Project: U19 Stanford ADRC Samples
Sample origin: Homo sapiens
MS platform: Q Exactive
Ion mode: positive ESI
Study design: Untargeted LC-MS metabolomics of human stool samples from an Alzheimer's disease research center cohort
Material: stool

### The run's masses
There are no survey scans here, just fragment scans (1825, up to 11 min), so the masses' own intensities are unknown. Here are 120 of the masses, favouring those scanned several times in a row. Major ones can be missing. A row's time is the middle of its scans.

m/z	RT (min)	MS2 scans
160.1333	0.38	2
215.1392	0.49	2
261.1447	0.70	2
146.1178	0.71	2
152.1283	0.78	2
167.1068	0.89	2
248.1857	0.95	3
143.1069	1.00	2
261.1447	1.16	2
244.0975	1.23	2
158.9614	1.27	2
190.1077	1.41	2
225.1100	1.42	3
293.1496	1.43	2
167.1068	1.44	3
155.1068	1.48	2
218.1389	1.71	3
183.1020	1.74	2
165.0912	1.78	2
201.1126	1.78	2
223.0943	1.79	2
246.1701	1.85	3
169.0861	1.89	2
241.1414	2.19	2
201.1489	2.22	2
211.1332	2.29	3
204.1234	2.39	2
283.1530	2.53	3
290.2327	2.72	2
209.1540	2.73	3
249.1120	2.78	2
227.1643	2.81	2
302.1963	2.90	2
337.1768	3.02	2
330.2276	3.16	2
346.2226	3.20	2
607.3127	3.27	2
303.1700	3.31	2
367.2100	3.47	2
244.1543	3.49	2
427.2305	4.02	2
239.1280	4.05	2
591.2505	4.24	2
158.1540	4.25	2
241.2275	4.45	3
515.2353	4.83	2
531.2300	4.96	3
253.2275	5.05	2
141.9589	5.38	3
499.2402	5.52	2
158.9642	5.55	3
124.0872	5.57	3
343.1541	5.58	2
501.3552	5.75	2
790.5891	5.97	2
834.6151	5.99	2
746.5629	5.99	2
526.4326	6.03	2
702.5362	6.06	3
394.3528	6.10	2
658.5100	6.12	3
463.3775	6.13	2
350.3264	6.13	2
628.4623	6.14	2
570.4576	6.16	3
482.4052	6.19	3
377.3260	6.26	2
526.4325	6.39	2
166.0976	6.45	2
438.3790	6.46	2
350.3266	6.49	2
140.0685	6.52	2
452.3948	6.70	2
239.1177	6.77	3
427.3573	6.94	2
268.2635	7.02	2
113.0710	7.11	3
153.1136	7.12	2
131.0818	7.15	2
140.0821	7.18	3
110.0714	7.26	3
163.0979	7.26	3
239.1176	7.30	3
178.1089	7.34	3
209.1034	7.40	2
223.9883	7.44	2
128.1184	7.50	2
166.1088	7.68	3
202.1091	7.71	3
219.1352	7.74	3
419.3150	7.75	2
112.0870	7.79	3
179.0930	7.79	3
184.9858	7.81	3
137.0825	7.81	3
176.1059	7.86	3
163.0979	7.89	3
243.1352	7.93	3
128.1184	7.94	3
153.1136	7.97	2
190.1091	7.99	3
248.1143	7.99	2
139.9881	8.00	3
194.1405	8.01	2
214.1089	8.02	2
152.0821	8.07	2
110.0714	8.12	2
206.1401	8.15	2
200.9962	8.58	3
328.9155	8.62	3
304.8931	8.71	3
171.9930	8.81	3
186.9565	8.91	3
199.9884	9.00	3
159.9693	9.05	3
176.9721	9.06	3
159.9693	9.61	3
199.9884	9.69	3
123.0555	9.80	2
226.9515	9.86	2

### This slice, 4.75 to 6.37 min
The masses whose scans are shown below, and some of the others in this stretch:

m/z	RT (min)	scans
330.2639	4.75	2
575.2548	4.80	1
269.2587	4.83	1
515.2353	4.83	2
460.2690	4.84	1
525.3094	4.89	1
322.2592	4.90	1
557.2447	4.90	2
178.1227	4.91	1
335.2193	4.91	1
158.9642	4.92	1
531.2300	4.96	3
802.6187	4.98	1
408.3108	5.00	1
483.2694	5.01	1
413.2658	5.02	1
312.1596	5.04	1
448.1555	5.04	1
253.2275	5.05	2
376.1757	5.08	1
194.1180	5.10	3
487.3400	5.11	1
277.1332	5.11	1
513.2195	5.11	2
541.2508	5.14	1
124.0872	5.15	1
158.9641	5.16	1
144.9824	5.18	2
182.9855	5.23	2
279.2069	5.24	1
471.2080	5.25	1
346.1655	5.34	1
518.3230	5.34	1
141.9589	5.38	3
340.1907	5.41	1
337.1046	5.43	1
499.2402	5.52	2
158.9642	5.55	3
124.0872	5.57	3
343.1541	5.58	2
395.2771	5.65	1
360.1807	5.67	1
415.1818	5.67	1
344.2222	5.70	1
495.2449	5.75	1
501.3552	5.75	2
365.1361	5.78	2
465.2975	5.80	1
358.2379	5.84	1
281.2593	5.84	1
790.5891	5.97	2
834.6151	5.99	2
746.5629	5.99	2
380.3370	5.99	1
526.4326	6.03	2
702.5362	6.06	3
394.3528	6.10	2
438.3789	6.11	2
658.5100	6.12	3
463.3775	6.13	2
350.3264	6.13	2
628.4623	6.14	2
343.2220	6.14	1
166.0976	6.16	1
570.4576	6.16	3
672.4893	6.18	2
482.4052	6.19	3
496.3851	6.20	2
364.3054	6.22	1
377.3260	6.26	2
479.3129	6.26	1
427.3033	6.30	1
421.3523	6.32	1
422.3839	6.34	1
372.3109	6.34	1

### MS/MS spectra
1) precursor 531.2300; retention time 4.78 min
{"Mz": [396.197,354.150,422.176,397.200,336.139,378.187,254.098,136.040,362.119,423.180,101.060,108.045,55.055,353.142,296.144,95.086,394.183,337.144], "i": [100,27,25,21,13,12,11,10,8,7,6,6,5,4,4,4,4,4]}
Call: Small ions: 108.045 C6H6NO+, 101.060 C5H9O2+.

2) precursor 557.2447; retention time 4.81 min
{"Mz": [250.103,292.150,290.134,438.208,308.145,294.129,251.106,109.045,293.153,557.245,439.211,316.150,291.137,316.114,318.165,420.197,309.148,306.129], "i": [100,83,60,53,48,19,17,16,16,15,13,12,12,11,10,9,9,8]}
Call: Ion C33H34FN2O5+, likely [M+H]+ of C33H33FN2O5; structure open. Class: Pyrroles.
Structure candidates for C33H33FN2O5 [M+H]+, most likely first:
0.17 CC(C)c1c(OC(=O)Nc2ccccc2)c(-c2ccccc2)c(-c2ccc(F)cc2)n1CCC1CC(O)CC(=O)O1
0.07 CC(C)c1c(C(=O)Nc2ccccc2)c(-c2ccccc2)c(-c2ccc(F)cc2)n1CCC(O)CC(=O)CC(=O)O
0.76 something else
Assigned peaks:
557.245 precursor
318.165 C22H21FN+
316.150 C22H19FN+
292.150 C20H19FN+
290.134 C20H17FN+
250.103 C17H13FN+
109.045 C7H6F+

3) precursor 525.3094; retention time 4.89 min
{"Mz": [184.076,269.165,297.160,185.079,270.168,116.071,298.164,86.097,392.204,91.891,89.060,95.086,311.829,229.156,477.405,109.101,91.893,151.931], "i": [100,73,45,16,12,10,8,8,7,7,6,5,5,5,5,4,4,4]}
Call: Small ions: 116.071 C5H10NO2+, 95.086 C7H11+, 89.060 C4H9O2+, 86.097 C5H12N+.

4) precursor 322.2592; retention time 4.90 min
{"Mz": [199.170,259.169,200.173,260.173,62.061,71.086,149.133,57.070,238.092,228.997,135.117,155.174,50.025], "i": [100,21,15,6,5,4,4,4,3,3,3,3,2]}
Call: Composition C16H36NO5+; not identified further. A better scan would help confirm this. Some main peaks are unassigned, so the spectrum may be mixed.

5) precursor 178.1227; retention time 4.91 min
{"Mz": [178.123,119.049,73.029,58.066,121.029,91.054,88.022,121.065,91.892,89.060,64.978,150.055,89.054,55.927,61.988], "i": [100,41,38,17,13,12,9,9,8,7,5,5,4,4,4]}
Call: Composition C11H16NO+; not identified further.

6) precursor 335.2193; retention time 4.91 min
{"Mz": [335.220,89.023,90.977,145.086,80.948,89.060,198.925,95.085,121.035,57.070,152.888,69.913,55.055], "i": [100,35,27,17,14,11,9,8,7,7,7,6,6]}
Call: Composition C18H32NaO4+; not identified further. A better scan would help confirm this.
Assigned peaks:
335.220 precursor
145.086 C7H13O3+
95.085 C7H11+
89.023 C3H5O3+
57.070 C4H9+
55.055 C4H7+

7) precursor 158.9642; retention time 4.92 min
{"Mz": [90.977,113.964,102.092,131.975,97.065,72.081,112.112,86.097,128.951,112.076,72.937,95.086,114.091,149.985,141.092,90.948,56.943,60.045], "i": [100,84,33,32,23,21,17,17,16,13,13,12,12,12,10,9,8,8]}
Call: Reads as salt cluster ion. A better scan would help confirm this.

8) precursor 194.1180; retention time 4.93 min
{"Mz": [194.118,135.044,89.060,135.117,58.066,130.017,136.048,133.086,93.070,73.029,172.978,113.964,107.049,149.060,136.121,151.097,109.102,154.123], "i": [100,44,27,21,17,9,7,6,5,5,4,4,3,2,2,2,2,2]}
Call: Best ion formula, uncertain: C11H16NO2+.
Assigned peaks:
194.118 precursor
149.060 C9H9O2+
135.117 C10H15+
135.044 C8H7O2+
109.102 C8H13+
107.049 C7H7O+
93.070 C7H9+
73.029 C3H5O2+
58.066 C3H8N+

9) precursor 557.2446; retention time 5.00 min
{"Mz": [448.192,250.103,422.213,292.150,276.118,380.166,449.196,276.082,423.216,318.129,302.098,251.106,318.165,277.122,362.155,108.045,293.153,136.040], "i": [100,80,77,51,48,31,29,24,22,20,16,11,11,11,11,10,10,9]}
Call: [M+H]+ of C33H33FN2O5; a weak lead is O-Hydroxyatorvastatin lactone, CC(C)c1c(C(=O)Nc2ccccc2O)c(-c2ccccc2)c(-c2ccc(F)cc2)n1CCC1CC(O)CC(=O)O1 or something close to it. Class: Pyrroles.
Structure candidates for C33H33FN2O5 [M+H]+, most likely first:
0.20 O-Hydroxyatorvastatin lactone, CC(C)c1c(C(=O)Nc2ccccc2O)c(-c2ccccc2)c(-c2ccc(F)cc2)n1CCC1CC(O)CC(=O)O1
0.09 P-Hydroxyatorvastatin lactone, CC(C)c1c(C(=O)Nc2ccc(O)cc2)c(-c2ccccc2)c(-c2ccc(F)cc2)n1CCC1CC(O)CC(=O)O1
0.71 something else
Assigned peaks:
318.165 C22H21FN+
292.150 C20H19FN+
276.118 C19H15FN+
250.103 C17H13FN+
108.045 C6H6NO+

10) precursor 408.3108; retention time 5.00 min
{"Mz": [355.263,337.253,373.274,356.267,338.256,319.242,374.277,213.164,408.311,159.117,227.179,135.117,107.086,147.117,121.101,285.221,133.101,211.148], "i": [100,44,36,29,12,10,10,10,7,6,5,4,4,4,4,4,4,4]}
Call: [M+NH4]+ of C24H38O4; a weak lead is 7alpha-hydroxy-3-oxo-5beta-cholan-24-oate, CC(CCC(=O)O)C1CCC2C3C(O)CC4CC(=O)CCC4(C)C3CCC12C or something close to it. Class: Steroids and steroid derivatives.
Structure candidates for C24H38O4 [M+NH4]+, most likely first:
0.41 7alpha-hydroxy-3-oxo-5beta-cholan-24-oate, CC(CCC(=O)O)C1CCC2C3C(O)CC4CC(=O)CCC4(C)C3CCC12C
0.24 12alpha-hydroxy-3-oxo-5beta-cholan-24-oate, CC(CCC(=O)O)C1CCC2C3CCC4CC(=O)CCC4(C)C3CC(O)C12C
0.06 3beta-Hydroxy-11-oxo-5beta-cholan-24-oic Acid, CC(CCC(=O)O)C1CCC2C3CCC4CC(O)CCC4(C)C3C(=O)CC12C
0.05 CC(CCC(=O)O)C1CCC2C3CC(=O)C4CC(O)CCC4(C)C3CCC12C
0.24 something else
Assigned peaks:
408.311 precursor
373.274 C24H37O3+
355.263 C24H35O2+
337.253 C24H33O+
319.242 C24H31+
213.164 C16H21+
159.117 C12H15+
147.117 C11H15+
135.117 C10H15+
121.101 C9H13+
107.086 C8H11+

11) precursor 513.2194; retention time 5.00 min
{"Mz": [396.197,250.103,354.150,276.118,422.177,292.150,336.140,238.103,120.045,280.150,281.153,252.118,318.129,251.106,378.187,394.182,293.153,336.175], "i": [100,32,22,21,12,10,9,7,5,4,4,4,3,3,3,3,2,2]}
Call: Best ion formula, uncertain: C31H30FN2O4+.

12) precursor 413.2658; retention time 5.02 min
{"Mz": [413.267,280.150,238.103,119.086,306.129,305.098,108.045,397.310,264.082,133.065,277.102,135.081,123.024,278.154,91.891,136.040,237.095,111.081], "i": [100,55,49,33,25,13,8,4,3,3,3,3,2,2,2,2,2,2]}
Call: Comes out with scan 10, and the two masses fit one molecule, C24H38O4, as [M+NH4]+ there and [M+Na]+ here. The ion is then C24H38NaO4+.

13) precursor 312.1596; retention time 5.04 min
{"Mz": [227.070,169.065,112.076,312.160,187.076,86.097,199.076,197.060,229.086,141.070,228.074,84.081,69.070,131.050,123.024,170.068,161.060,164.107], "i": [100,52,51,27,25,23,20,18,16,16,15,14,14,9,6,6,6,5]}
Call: [M+H]+ of C19H21NO3, probably Piperettine, O=C(C=CC=CC=Cc1ccc2c(c1)OCO2)N1CCCCC1. Class: Benzodioxoles.
Structure candidates for C19H21NO3 [M+H]+, most likely first:
0.71 Piperettine, O=C(C=CC=CC=Cc1ccc2c(c1)OCO2)N1CCCCC1
0.29 something else
Assigned peaks:
312.160 precursor
229.086 C14H13O3+ from *C(=O)C=CC=CC=Cc1ccc2c(c1)OCO2
227.070 C14H11O3+ from *C(=O)C=CC=CC=Cc1ccc2c(c1)OCO2
199.076 C13H11O2+ from *C=CC=CC=Cc1ccc2c(c1)OCO2
197.060 C13H9O2+
187.076 C12H11O2+
169.065 C12H9O+
164.107 C10H14NO+ from *C=CC=CC(=O)N1CCCCC1
161.060 C10H9O2+
141.070 C11H9+
131.050 C9H7O+
112.076 C6H10NO+ from *C(=O)N1CCCCC1
86.097 C5H12N+ from *N1CCCCC1
84.081 C5H10N+ tetrahydropyridinium (piperidine type)
69.070 C5H9+

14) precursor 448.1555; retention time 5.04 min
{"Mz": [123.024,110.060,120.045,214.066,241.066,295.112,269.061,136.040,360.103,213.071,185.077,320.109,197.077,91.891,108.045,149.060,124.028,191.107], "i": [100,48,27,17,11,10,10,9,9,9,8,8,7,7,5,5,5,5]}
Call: Best ion formula, uncertain: C26H23FNO5+.
Assigned peaks:
213.071 C14H10FO+
197.077 C14H10F+
185.077 C13H10F+
149.060 C9H9O2+
123.024 C7H4FO+
120.045 C7H6NO+
110.060 C6H8NO+
108.045 C6H6NO+

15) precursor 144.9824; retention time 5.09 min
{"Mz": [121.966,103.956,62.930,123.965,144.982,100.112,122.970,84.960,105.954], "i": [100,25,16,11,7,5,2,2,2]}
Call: Reads as inorganic or metal-containing ion.

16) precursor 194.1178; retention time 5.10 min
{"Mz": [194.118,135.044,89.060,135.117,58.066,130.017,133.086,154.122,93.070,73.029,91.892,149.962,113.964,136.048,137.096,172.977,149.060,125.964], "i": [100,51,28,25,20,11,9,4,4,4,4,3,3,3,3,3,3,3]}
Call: Best ion formula, uncertain: C11H16NO2+.
Assigned peaks:
194.118 precursor
149.060 C9H9O2+
137.096 C9H13O+
135.117 C10H15+
135.044 C8H7O2+
93.070 C7H9+
73.029 C3H5O2+
58.066 C3H8N+

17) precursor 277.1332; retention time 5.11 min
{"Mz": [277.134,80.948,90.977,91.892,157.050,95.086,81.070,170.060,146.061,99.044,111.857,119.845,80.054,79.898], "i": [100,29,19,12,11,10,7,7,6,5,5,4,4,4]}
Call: Small ions: 99.044 C5H7O2+, 95.086 C7H11+, 81.070 C6H9+.

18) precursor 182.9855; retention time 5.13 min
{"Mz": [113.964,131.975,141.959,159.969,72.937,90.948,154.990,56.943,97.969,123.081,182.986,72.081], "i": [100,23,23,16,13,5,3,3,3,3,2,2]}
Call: Reads as inorganic or metal-containing ion.

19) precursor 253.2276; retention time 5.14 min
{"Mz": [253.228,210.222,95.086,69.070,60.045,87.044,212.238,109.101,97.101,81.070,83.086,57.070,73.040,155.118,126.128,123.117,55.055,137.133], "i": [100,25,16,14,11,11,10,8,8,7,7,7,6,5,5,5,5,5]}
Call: Best ion formula, uncertain: C15H29N2O+. A better scan would help confirm this.
Assigned peaks:
253.228 precursor
210.222 C14H28N+
155.118 C8H15N2O+
137.133 C10H17+
126.128 C8H16N+
123.117 C9H15+
109.101 C8H13+
97.101 C7H13+
95.086 C7H11+
83.086 C6H11+
81.070 C6H9+
73.040 C2H5N2O+
69.070 C5H9+
60.045 C2H6NO+
57.070 C4H9+
55.055 C4H7+

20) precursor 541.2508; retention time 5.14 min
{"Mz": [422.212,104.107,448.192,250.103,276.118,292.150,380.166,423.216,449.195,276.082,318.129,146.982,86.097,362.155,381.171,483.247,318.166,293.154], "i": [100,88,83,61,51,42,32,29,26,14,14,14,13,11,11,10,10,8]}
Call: Composition C33H34FN2O4+; not identified further. Class: Pyrroles.
Assigned peaks:
483.247 C31H32FN2O2+
318.166 C22H21FN+
292.150 C20H19FN+
276.118 C19H15FN+
250.103 C17H13FN+
104.107 C5H14NO+
86.097 C5H12N+

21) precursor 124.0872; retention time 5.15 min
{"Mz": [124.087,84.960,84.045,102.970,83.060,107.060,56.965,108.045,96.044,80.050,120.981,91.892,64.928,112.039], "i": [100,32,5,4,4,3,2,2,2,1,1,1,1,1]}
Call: Best ion formula, uncertain: C6H10N3+. This spectrum alone may not be enough to confirm it.

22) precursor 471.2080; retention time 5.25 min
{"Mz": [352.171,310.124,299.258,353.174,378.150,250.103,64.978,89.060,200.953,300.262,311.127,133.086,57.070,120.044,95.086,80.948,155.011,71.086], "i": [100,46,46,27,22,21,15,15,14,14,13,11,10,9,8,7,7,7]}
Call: Ion C29H28FN2O3+, likely [M+H]+ of C29H27FN2O3; structure open.
Structure candidates for C29H27FN2O3 [M+H]+, most likely first:
0.19 CC(C)c1c(C(=O)Nc2ccccc2)c(-c2ccccc2)c(-c2ccc(F)cc2)n1CCC(=O)O (in silico)
0.81 something else
Assigned peaks:
250.103 C17H13FN+
120.044 C7H6NO+
95.086 C7H11+
71.086 C5H11+
57.070 C4H9+

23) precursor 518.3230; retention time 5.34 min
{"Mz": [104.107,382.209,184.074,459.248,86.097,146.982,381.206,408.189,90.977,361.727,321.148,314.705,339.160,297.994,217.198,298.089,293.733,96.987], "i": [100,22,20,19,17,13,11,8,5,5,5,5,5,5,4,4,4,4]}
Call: Probably LPC 16:0, C24H50NO7P, as [M+Na]+.
Assigned peaks:
459.248 C21H41NaO7P+
381.206 C17H34O7P+
146.982 C2H5NaO4P+
104.107 C5H14NO+
86.097 C5H12N+

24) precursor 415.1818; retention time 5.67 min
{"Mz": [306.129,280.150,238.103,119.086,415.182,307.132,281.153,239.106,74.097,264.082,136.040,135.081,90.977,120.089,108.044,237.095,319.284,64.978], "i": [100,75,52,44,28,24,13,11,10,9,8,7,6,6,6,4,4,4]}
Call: Ion C26H24FN2O2+, likely [M+H]+ of C26H23FN2O2; structure open.
Structure candidates for C26H23FN2O2 [M+H]+, most likely first:
0.10 CC(C)c1[nH]c(-c2ccc(F)cc2)c(-c2ccccc2)c1C(=O)Nc1ccc(O)cc1
0.90 something else
Assigned peaks:
415.182 precursor
280.150 C19H19FN+
238.103 C16H13FN+
136.040 C7H6NO2+
135.081 C9H11O+
119.086 C9H11+
108.044 C6H6NO+
74.097 C4H12N+

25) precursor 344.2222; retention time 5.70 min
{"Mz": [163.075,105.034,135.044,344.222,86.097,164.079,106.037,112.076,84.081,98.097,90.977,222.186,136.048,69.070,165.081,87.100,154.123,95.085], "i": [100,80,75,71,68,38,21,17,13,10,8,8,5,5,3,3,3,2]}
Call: Composition C21H30NO3+; not identified further. Class: Benzodioxoles. May be an in-source fragment.
Assigned peaks:
344.222 precursor
222.186 C14H24NO+
163.075 C10H11O2+
135.044 C8H7O2+
112.076 C6H10NO+
105.034 C7H5O+
98.097 C6H12N+
86.097 C5H12N+
84.081 C5H10N+
69.070 C5H9+

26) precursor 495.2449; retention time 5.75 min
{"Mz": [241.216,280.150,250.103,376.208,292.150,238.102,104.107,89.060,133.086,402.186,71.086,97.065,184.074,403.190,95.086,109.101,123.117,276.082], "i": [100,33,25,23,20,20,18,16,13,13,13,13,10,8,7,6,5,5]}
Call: Ion C32H32FN2O2+, likely [M+H]+ of C32H31FN2O2; structure open. Class: Pyrroles.
Structure candidates for C32H31FN2O2 [M+H]+, most likely first:
0.21 C#CCC(O)CCn1c(-c2ccc(F)cc2)c(-c2ccccc2)c(C(=O)Nc2ccccc2)c1C(C)C
0.09 CC=CC(=O)CCn1c(-c2ccc(F)cc2)c(-c2ccccc2)c(C(=O)Nc2ccccc2)c1C(C)C
0.07 C=CCC(=O)CCn1c(-c2ccc(F)cc2)c(-c2ccccc2)c(C(=O)Nc2ccccc2)c1C(C)C
0.63 something else
Assigned peaks:
292.150 C20H19FN+
280.150 C19H19FN+
276.082 C18H11FNO+
250.103 C17H13FN+
238.102 C16H13FN+
123.117 C9H15+
109.101 C8H13+
104.107 C5H14NO+
97.065 C6H9O+
95.086 C7H11+
71.086 C5H11+

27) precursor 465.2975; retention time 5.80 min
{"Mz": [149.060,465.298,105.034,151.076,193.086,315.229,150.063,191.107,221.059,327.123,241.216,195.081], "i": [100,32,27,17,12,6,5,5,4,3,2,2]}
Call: Composition C28H42NaO4+; not identified further. Class: Prenol lipids. Another ion of the same compound would help confirm this.
Assigned peaks:
465.298 precursor
315.229 C19H32NaO2+
193.086 C11H13O3+
191.107 C12H15O2+
151.076 C9H11O2+
149.060 C9H9O2+
105.034 C7H5O+

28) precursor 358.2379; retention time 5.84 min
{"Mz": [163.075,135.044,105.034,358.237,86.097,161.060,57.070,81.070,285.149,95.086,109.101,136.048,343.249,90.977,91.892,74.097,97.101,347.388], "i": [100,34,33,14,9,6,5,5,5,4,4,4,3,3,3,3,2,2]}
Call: Composition C22H32NO3+; not identified further. Class: Benzodioxoles.
Assigned peaks:
358.237 precursor
285.149 C18H21O3+
163.075 C10H11O2+
161.060 C10H9O2+
135.044 C8H7O2+
109.101 C8H13+
105.034 C7H5O+
95.086 C7H11+
86.097 C5H12N+
81.070 C6H9+
57.070 C4H9+

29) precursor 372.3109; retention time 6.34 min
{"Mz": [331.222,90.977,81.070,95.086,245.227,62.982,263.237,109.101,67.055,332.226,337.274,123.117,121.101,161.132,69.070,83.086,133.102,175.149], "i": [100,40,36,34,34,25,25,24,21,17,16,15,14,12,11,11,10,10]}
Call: Composition C21H42NO4+; not identified further.
Assigned peaks:
337.274 C21H37O3+
263.237 C18H31O+
245.227 C18H29+
175.149 C13H19+
161.132 C12H17+
133.102 C10H13+
123.117 C9H15+
121.101 C9H13+
109.101 C8H13+
95.086 C7H11+
83.086 C6H11+
81.070 C6H9+
69.070 C5H9+
67.055 C5H7+

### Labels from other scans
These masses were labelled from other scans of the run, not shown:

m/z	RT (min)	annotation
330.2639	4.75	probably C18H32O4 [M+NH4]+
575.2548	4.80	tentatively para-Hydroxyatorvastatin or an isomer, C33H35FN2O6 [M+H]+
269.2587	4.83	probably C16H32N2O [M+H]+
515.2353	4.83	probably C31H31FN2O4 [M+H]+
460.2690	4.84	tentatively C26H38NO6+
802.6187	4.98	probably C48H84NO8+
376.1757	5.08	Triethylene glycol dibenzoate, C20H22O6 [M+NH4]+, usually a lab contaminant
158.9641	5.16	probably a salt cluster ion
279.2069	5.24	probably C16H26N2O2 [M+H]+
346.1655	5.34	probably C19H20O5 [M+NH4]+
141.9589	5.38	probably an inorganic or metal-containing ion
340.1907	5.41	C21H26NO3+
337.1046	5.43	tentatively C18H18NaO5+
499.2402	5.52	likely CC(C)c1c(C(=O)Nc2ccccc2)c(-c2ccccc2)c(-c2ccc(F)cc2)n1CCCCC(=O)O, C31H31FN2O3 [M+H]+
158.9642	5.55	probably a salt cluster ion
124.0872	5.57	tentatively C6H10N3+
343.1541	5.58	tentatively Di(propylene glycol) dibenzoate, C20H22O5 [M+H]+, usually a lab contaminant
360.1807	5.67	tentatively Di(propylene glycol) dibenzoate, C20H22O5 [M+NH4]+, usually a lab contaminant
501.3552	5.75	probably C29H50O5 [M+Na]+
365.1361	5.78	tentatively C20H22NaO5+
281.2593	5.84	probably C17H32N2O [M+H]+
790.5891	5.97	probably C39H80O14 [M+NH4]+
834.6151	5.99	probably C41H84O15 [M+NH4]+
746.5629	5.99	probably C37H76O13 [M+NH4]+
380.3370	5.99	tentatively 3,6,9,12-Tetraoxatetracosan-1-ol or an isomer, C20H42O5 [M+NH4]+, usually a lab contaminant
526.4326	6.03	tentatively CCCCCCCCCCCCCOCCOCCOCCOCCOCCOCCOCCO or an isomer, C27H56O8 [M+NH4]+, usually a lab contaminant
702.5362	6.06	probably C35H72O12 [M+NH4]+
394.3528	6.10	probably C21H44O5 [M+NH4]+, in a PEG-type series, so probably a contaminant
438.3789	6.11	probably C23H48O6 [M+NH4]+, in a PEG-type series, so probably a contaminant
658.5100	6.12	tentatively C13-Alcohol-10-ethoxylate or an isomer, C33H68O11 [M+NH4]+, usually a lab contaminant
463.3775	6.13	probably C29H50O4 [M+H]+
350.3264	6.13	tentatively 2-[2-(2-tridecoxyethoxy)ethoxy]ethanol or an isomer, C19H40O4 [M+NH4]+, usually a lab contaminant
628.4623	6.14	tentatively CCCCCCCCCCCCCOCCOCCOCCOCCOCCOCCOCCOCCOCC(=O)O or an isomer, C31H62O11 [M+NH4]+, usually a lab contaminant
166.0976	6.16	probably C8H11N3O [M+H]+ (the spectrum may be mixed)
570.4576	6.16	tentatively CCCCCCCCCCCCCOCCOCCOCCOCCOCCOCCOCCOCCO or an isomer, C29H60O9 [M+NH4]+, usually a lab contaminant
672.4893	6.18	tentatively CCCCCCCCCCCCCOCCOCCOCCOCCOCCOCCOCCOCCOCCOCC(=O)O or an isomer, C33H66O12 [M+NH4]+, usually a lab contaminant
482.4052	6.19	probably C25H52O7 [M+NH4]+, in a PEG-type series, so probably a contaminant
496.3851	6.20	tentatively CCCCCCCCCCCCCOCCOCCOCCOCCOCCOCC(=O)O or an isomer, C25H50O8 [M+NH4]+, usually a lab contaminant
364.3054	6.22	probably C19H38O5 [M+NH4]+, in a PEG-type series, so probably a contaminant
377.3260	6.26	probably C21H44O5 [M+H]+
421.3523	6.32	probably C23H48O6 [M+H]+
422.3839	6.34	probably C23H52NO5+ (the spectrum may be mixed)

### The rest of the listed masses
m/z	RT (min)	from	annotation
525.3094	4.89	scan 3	not assigned
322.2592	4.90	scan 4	probably C16H36NO5+ (the spectrum may be mixed)
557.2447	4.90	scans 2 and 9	tentatively O-Hydroxyatorvastatin lactone or an isomer, C33H33FN2O5 [M+H]+
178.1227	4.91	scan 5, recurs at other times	probably C11H16NO+ (perhaps background, or a peak's tail)
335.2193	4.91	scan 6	probably C18H32NaO4+
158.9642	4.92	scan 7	probably a salt cluster ion
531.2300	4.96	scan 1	not assigned
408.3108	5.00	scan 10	tentatively 7alpha-hydroxy-3-oxo-5beta-cholan-24-oate or an isomer, C24H38O4 [M+NH4]+
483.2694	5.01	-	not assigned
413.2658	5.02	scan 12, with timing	probably [M+Na]+ of the molecule that gives 408.3108 (tentatively 7alpha-hydroxy-3-oxo-5beta-cholan-24-oate or an isomer)
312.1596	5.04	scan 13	likely Piperettine, C19H21NO3 [M+H]+
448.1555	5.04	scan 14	tentatively C26H23FNO5+
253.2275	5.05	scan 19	tentatively C15H29N2O+
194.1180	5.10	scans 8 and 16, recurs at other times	tentatively C11H16NO2+ (perhaps background, or a peak's tail)
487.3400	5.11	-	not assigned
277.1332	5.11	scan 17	not assigned
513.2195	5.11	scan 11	tentatively C31H30FN2O4+
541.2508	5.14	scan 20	C33H34FN2O4+
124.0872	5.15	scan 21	tentatively C6H10N3+
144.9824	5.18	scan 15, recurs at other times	probably an inorganic or metal-containing ion (perhaps background, or a peak's tail)
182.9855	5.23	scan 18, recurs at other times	probably an inorganic or metal-containing ion (perhaps background, or a peak's tail)
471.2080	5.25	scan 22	probably C29H27FN2O3 [M+H]+
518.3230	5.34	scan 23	likely LPC 16:0, C24H50NO7P [M+Na]+
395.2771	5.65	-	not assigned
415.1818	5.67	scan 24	probably C26H23FN2O2 [M+H]+
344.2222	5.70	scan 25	C21H30NO3+
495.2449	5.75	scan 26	probably C32H31FN2O2 [M+H]+
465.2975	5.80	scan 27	probably C28H42NaO4+
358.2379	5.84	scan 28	C22H32NO3+
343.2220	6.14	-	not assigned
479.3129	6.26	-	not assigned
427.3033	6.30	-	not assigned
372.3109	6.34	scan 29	C21H42NO4+

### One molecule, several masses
- At 5.00 min, 2 masses probably come from one molecule, tentatively 7alpha-hydroxy-3-oxo-5beta-cholan-24-oate or an isomer (C24H38O4): 408.3108 [M+NH4]+ and 413.2658 [M+Na]+.